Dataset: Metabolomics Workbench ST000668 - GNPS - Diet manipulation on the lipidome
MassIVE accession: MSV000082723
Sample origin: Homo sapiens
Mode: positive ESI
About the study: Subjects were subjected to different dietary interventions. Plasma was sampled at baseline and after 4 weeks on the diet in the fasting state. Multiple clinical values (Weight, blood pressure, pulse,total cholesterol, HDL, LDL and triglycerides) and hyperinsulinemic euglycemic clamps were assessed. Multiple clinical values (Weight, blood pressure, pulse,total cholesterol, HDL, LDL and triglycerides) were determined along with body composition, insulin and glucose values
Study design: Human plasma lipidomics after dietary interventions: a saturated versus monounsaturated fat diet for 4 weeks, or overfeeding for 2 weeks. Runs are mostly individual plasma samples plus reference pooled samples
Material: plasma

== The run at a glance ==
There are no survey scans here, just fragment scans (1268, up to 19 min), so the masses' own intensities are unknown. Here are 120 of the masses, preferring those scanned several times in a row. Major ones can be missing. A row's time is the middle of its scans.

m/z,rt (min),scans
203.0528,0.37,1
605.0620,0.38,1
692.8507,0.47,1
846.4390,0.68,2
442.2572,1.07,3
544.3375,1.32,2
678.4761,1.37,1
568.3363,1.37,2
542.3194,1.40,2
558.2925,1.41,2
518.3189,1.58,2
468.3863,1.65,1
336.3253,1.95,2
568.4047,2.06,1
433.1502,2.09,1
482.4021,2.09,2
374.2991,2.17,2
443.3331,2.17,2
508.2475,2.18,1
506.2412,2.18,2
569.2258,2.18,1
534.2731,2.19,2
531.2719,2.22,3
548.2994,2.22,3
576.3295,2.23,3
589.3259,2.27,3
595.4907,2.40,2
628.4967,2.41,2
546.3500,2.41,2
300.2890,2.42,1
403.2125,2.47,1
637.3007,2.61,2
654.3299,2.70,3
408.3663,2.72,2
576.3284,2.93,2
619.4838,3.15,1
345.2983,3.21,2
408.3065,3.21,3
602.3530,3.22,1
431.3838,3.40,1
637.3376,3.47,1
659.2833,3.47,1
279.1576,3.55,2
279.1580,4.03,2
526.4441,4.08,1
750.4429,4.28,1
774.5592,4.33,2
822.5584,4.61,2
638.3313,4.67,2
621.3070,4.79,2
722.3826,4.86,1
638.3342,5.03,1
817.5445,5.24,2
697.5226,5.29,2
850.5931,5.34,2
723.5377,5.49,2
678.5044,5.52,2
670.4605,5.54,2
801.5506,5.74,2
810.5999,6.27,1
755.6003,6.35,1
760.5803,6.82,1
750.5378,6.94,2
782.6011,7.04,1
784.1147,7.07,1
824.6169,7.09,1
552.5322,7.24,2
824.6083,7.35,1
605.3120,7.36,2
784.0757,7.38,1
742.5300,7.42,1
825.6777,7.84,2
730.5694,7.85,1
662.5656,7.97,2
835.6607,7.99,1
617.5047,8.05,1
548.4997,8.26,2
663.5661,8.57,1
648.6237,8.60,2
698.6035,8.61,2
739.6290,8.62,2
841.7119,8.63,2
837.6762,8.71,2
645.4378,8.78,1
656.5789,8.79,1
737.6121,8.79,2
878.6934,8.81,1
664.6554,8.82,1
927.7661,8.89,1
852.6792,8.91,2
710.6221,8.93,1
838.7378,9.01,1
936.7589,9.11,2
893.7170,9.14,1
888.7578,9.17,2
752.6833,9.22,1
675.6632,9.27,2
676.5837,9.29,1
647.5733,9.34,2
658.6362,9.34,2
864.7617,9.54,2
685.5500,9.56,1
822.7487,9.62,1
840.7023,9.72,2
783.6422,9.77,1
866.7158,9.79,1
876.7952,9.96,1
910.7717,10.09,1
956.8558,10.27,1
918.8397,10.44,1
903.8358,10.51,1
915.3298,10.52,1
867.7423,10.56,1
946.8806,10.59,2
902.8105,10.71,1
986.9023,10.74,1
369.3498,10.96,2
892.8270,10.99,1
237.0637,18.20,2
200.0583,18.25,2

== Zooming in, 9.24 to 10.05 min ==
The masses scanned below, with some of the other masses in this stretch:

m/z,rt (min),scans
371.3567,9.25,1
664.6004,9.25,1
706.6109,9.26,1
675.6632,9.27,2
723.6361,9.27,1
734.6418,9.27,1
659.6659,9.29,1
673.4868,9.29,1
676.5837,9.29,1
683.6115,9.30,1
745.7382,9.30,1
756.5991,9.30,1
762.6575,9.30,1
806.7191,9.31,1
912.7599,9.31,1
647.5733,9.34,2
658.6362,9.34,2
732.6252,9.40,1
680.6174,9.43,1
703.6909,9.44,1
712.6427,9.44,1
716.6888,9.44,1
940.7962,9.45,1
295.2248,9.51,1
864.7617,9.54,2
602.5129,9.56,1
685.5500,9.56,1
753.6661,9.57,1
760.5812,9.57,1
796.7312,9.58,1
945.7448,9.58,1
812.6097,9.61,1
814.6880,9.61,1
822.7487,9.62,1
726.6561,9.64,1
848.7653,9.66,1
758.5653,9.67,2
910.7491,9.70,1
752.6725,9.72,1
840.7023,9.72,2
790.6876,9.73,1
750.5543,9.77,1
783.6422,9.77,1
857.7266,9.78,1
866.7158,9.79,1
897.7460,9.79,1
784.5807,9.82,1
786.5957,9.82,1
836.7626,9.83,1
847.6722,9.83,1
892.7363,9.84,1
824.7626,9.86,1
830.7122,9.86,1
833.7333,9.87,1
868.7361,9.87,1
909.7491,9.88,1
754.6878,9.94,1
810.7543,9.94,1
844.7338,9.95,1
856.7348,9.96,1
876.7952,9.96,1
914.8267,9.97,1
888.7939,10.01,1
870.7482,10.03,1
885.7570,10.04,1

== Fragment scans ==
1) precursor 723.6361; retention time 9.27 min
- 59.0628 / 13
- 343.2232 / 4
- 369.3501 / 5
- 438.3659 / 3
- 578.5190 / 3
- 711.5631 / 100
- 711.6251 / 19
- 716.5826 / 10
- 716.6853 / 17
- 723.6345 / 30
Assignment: Composition C47H83N2O3+; not identified further. Another ion of the same compound would help confirm this. Much of the strong signal is not assigned to this ion.

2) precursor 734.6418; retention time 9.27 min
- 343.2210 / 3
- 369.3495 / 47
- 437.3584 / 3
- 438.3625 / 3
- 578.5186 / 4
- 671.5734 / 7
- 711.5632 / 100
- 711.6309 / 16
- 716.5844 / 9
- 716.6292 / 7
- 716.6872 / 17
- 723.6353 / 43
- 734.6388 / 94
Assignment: Composition C49H84NO3+; not identified further. A better scan would help confirm this. Much of the strong signal is not assigned to this ion.

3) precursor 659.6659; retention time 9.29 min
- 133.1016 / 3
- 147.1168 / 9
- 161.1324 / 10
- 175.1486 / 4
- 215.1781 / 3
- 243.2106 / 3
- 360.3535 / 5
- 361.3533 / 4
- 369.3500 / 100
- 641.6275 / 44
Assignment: By mass alone: 161.1324 C12H17+, 147.1168 C11H15+. No confident formula. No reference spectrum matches.

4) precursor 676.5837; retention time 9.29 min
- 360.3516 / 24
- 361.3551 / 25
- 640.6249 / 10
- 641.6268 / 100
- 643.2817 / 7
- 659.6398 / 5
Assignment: Likely inorganic or metal-containing ion.

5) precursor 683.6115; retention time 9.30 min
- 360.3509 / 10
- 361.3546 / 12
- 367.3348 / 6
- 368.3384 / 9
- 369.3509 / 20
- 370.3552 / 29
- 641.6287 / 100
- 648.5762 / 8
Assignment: Best ion formula, uncertain: C45H80NO3+. The selected precursor is its M+1 isotope peak.

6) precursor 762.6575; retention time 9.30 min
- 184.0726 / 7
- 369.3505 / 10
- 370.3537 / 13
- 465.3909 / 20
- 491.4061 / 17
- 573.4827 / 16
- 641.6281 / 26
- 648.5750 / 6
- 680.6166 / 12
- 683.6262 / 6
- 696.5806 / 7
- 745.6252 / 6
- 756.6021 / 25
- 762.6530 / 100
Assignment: Precursor ion composition C47H88NO6+; no structure assigned.
Assigned peaks: 369.3505 C27H45+; 465.3909 C29H53O4+; 491.4061 C31H55O4+; 680.6166 C42H82NO5+ (loss of C5H6O); 762.6530 C47H88NO6+ precursor

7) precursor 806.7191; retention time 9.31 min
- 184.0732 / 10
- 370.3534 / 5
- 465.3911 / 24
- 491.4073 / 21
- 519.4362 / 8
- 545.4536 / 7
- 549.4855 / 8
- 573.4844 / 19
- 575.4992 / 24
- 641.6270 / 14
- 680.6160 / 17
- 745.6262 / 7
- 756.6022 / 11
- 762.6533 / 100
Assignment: Best ion formula, uncertain: C50H96NO6+.

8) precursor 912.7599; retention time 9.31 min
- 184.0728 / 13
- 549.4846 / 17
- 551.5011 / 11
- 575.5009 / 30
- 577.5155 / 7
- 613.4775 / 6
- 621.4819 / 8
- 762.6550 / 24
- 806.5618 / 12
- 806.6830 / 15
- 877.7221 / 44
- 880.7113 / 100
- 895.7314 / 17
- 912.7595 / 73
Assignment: Best ion formula, uncertain: C57H102NO7+. A better scan would help confirm this.
Assigned peaks: 549.4846 C35H65O4+; 551.5011 C35H67O4+; 575.5009 C37H67O4+; 577.5155 C37H69O4+; 762.6550 C47H88NO6+ (loss of C10H14O); 806.6830 C49H92NO7+ (loss of C8H10); 877.7221 C57H97O6+ (loss of H2O + NH3); 880.7113 C56H96O7+•; 912.7595 C57H102NO7+ precursor

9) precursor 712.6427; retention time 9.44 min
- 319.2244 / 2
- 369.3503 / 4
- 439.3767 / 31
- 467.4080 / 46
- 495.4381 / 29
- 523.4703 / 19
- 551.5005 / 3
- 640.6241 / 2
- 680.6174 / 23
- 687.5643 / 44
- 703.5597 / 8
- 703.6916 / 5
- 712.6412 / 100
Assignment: Composition C43H86NO6+; not identified further.
Assigned peaks: 319.2244 C20H31O3+; 369.3503 C27H45+; 439.3767 C27H51O4+; 467.4080 C29H55O4+; 495.4381 C31H59O4+; 523.4703 C33H63O4+ (loss of C10H23NO2); 551.5005 C35H67O4+ (loss of C8H19NO2); 640.6241 C40H82NO4+ (loss of C3H4O2); 680.6174 C42H82NO5+ (loss of CH4O); 712.6412 C43H86NO6+ precursor

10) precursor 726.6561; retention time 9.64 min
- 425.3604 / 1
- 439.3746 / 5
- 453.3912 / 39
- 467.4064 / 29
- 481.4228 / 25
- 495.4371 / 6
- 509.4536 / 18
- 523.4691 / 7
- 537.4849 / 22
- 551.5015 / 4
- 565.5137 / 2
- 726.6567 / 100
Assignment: Lipid: TG 41:0 (C44H84O6, [M+NH4]+).
Assigned peaks: 453.3912 C28H53O4+; 467.4064 C29H55O4+; 481.4228 C30H57O4+; 495.4371 C31H59O4+; 509.4536 C32H61O4+; 523.4691 C33H63O4+; 537.4849 C34H65O4+ (loss of C10H23NO2); 551.5015 C35H67O4+ (loss of C9H21NO2); 726.6567 C44H88NO6+ precursor

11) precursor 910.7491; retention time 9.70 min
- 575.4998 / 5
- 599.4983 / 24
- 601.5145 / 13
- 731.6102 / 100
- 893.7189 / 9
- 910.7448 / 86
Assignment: Best ion formula, uncertain: C57H100NO7+. A better scan would help confirm this.

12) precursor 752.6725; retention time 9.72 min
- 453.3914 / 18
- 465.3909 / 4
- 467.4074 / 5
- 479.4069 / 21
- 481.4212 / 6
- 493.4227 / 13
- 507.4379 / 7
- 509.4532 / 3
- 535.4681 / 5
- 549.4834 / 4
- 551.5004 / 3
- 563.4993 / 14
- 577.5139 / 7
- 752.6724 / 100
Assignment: Level 3: TG 43:1 | C46H86O6 | [M+NH4]+.
Assigned peaks: 453.3914 C28H53O4+; 465.3909 C29H53O4+; 467.4074 C29H55O4+; 479.4069 C30H55O4+; 493.4227 C31H57O4+; 507.4379 C32H59O4+; 509.4532 C32H61O4+; 535.4681 C34H63O4+; 551.5004 C35H67O4+; 563.4993 C36H67O4+ (loss of C10H23NO2); 752.6724 C46H90NO6+ precursor

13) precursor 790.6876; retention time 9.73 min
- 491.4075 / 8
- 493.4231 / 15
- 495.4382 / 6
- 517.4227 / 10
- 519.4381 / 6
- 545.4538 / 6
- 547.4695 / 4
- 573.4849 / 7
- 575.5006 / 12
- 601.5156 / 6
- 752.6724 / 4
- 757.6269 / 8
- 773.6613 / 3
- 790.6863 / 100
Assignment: Composition C49H92NO6+; not identified further. Class: Glycerolipids.
Assigned peaks: 491.4075 C31H55O4+; 493.4231 C31H57O4+; 495.4382 C31H59O4+; 517.4227 C33H57O4+; 519.4381 C33H59O4+; 545.4538 C35H61O4+; 547.4695 C35H63O4+; 573.4849 C37H65O4+; 575.5006 C37H67O4+; 601.5156 C39H69O4+ (loss of C10H23NO2); 752.6724 C46H90NO6+ (loss of C3H2); 773.6613 C49H89O6+ (loss of NH3); 790.6863 C49H92NO6+ precursor

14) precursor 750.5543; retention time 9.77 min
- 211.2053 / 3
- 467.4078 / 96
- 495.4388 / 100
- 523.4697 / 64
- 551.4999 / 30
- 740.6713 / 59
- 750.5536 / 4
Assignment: Formula candidates: C47H77NO4P+, score 0.09. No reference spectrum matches.

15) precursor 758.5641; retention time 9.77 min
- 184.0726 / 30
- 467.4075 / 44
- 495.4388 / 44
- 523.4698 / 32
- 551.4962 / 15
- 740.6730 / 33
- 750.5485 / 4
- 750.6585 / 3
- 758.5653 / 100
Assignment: PC 34:2, C42H80NO8P, [M+H]+; phosphatidylcholine by its class-specific fragments.
Assigned peaks: 184.0726 C5H15NO4P+; 467.4075 C29H55O4+; 495.4388 C31H59O4+; 523.4698 C33H63O4+; 758.5653 C42H81NO8P+ precursor

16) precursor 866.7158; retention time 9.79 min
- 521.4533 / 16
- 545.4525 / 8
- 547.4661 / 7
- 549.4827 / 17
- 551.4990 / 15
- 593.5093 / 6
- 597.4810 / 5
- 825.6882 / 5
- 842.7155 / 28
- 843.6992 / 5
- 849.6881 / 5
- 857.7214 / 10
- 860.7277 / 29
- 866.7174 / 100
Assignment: triacylglycerol; TG 52:7; C55H92O6; [M+NH4]+.
Assigned peaks: 521.4533 C33H61O4+; 545.4525 C35H61O4+; 866.7174 C55H96NO6+ precursor

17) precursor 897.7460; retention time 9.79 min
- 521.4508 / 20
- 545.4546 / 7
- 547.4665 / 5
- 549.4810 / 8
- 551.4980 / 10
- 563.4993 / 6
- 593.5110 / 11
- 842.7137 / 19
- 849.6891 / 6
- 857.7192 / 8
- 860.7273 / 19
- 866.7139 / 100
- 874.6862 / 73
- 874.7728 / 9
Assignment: Best ion formula, uncertain: C55H102NaO7+. The call may need more than this one scan. Much of the strong signal is not assigned to this ion.

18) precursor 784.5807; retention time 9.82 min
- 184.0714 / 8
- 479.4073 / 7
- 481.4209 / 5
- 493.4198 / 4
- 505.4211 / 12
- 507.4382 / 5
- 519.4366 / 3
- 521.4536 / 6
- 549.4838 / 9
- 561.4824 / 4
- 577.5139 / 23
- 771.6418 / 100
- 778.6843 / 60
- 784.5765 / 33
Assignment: Best ion formula, uncertain: C44H83NO8P+. A better scan would help confirm this. Much of the strong signal is not assigned to this ion.

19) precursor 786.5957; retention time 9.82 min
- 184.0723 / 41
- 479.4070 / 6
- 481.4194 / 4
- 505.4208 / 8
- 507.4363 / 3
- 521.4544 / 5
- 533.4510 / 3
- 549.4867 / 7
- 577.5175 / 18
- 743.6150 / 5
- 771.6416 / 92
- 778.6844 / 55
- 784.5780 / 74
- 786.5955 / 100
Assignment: Best ion formula, uncertain: C44H85NO8P+.

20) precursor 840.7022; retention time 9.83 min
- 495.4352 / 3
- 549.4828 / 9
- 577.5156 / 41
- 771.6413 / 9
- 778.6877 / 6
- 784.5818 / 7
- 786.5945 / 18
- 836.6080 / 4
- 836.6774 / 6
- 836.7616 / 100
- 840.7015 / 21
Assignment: Best ion formula, uncertain: C53H94NO6+. A better scan would help confirm this. Much of the strong signal is not assigned to this ion.

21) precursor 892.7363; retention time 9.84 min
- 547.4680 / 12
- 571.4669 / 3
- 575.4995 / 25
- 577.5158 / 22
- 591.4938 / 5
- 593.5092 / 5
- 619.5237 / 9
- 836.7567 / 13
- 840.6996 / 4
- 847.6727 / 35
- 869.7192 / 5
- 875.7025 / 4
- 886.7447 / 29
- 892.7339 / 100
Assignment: Best ion formula, uncertain: C57H98NO6+.

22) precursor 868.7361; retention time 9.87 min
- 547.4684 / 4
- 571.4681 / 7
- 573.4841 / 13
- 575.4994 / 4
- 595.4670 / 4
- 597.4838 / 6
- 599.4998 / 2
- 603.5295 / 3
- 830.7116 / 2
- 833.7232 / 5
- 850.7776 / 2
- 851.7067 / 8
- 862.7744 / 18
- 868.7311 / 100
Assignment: Level 4: C55H98NO6+.
Assigned peaks: 547.4684 C35H63O4+; 571.4681 C37H63O4+; 573.4841 C37H65O4+; 575.4994 C37H67O4+; 597.4838 C39H65O4+; 599.4998 C39H67O4+; 833.7232 C55H95NO4+•; 851.7067 C55H95O6+ (loss of NH3); 868.7311 C55H98NO6+ precursor

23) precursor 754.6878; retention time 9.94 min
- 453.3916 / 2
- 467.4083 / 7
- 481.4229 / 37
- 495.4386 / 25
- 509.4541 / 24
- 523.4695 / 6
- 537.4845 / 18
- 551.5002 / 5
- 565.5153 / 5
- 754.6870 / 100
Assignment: Lipid: TG 43:0 (C46H88O6, [M+NH4]+).
Assigned peaks: 453.3916 C28H53O4+; 467.4083 C29H55O4+; 481.4229 C30H57O4+; 495.4386 C31H59O4+; 509.4541 C32H61O4+; 523.4695 C33H63O4+; 537.4845 C34H65O4+; 551.5002 C35H67O4+; 565.5153 C36H69O4+ (loss of C10H23NO2); 754.6870 C46H92NO6+ precursor

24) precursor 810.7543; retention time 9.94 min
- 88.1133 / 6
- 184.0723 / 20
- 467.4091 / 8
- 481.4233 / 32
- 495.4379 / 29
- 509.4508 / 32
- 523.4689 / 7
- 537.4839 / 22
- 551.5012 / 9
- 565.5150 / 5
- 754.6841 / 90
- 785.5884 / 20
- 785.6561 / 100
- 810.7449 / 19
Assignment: triacylglycerol; TG 47:0; C50H96O6; [M+NH4]+.
Assigned peaks: 467.4091 C29H55O4+; 481.4233 C30H57O4+; 495.4379 C31H59O4+; 523.4689 C33H63O4+; 537.4839 C34H65O4+; 551.5012 C35H67O4+; 565.5150 C36H69O4+; 810.7449 C50H100NO6+ precursor

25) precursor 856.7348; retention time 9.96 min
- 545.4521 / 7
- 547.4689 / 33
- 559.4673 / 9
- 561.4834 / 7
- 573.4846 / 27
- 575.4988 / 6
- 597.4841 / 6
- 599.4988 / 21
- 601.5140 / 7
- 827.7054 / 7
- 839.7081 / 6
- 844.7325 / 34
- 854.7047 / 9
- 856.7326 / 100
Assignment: Lipid: TG 51:5 (C54H94O6, [M+NH4]+). Sum composition; the individual chains are not resolved.
Assigned peaks: 547.4689 C35H63O4+; 573.4846 C37H65O4+; 597.4841 C39H65O4+; 839.7081 C54H95O6+ (loss of NH3); 856.7326 C54H98NO6+ precursor

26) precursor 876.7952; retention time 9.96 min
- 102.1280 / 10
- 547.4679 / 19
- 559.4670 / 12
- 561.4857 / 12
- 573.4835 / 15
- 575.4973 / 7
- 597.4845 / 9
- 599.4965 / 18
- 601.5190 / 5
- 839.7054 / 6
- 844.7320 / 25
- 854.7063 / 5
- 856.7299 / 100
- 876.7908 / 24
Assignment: Best ion formula, uncertain: C55H106NO6+. Much of the strong signal is not assigned to this ion.

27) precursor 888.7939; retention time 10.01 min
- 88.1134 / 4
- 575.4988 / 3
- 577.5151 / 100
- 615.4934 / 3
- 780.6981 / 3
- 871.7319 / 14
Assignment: Ion C56H106NO6+, likely [M+NH4]+ of C56H102O6; structure open.
Assigned peaks: 577.5151 C37H69O4+

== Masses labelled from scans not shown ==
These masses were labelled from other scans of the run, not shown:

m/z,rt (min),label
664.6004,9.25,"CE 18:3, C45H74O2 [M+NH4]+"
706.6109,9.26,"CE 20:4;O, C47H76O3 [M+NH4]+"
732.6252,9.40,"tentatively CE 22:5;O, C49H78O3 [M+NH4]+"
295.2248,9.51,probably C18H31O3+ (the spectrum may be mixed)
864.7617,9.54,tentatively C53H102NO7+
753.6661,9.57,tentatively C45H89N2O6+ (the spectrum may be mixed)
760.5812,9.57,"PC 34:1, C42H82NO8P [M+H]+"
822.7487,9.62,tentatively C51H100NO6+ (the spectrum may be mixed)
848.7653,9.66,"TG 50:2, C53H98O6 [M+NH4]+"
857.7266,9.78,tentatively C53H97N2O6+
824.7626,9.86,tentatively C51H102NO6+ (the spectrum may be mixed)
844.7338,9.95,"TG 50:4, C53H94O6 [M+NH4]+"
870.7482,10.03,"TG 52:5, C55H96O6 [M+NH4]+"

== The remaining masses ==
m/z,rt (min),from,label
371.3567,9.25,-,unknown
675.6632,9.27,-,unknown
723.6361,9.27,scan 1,probably C47H83N2O3+ (the spectrum may be mixed)
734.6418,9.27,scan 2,probably C49H84NO3+ (the spectrum may be mixed)
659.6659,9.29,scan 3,unknown
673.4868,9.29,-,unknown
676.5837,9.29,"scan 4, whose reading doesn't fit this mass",unknown
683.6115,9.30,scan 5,perhaps an isotope peak of C45H80NO3+
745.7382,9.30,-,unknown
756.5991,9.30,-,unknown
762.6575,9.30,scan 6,C47H88NO6+
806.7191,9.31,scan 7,tentatively C50H96NO6+
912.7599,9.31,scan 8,tentatively C57H102NO7+
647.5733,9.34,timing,probably [M+H]+ of the molecule that gives 664.6004 (CE 18:3)
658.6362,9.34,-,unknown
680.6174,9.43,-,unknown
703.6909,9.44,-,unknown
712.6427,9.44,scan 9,C43H86NO6+
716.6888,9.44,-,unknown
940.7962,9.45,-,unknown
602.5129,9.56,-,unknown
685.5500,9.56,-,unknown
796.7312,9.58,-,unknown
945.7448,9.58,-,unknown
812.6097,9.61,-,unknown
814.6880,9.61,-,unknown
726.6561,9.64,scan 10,"TG 41:0, C44H84O6 [M+NH4]+"
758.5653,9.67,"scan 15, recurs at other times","PC 34:2, C42H80NO8P [M+H]+ (perhaps background, or a peak's tail)"
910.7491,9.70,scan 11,tentatively C57H100NO7+
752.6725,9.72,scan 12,"TG 43:1, C46H86O6 [M+NH4]+"
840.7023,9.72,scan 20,tentatively C53H94NO6+ (the spectrum may be mixed)
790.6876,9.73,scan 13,C49H92NO6+
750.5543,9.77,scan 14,unknown
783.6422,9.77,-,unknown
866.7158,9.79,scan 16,"TG 52:7, C55H92O6 [M+NH4]+"
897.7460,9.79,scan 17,tentatively C55H102NaO7+ (the spectrum may be mixed)
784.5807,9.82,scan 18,tentatively C44H83NO8P+ (the spectrum may be mixed)
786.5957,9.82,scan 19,tentatively C44H85NO8P+
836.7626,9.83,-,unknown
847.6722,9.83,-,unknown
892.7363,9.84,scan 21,tentatively C57H98NO6+
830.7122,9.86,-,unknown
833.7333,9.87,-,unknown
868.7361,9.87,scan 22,C55H98NO6+
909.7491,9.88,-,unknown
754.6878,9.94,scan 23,"TG 43:0, C46H88O6 [M+NH4]+"
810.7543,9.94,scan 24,"TG 47:0, C50H96O6 [M+NH4]+"
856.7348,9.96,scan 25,"TG 51:5, C54H94O6 [M+NH4]+"
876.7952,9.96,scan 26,tentatively C55H106NO6+ (the spectrum may be mixed)
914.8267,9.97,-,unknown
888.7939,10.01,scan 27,probably C56H102O6 [M+NH4]+
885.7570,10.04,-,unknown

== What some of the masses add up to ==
- At 9.25 min, 2 masses probably come from one molecule, CE 18:3 (C45H74O2): 664.6004 [M+NH4]+ and 647.5733 [M+H]+.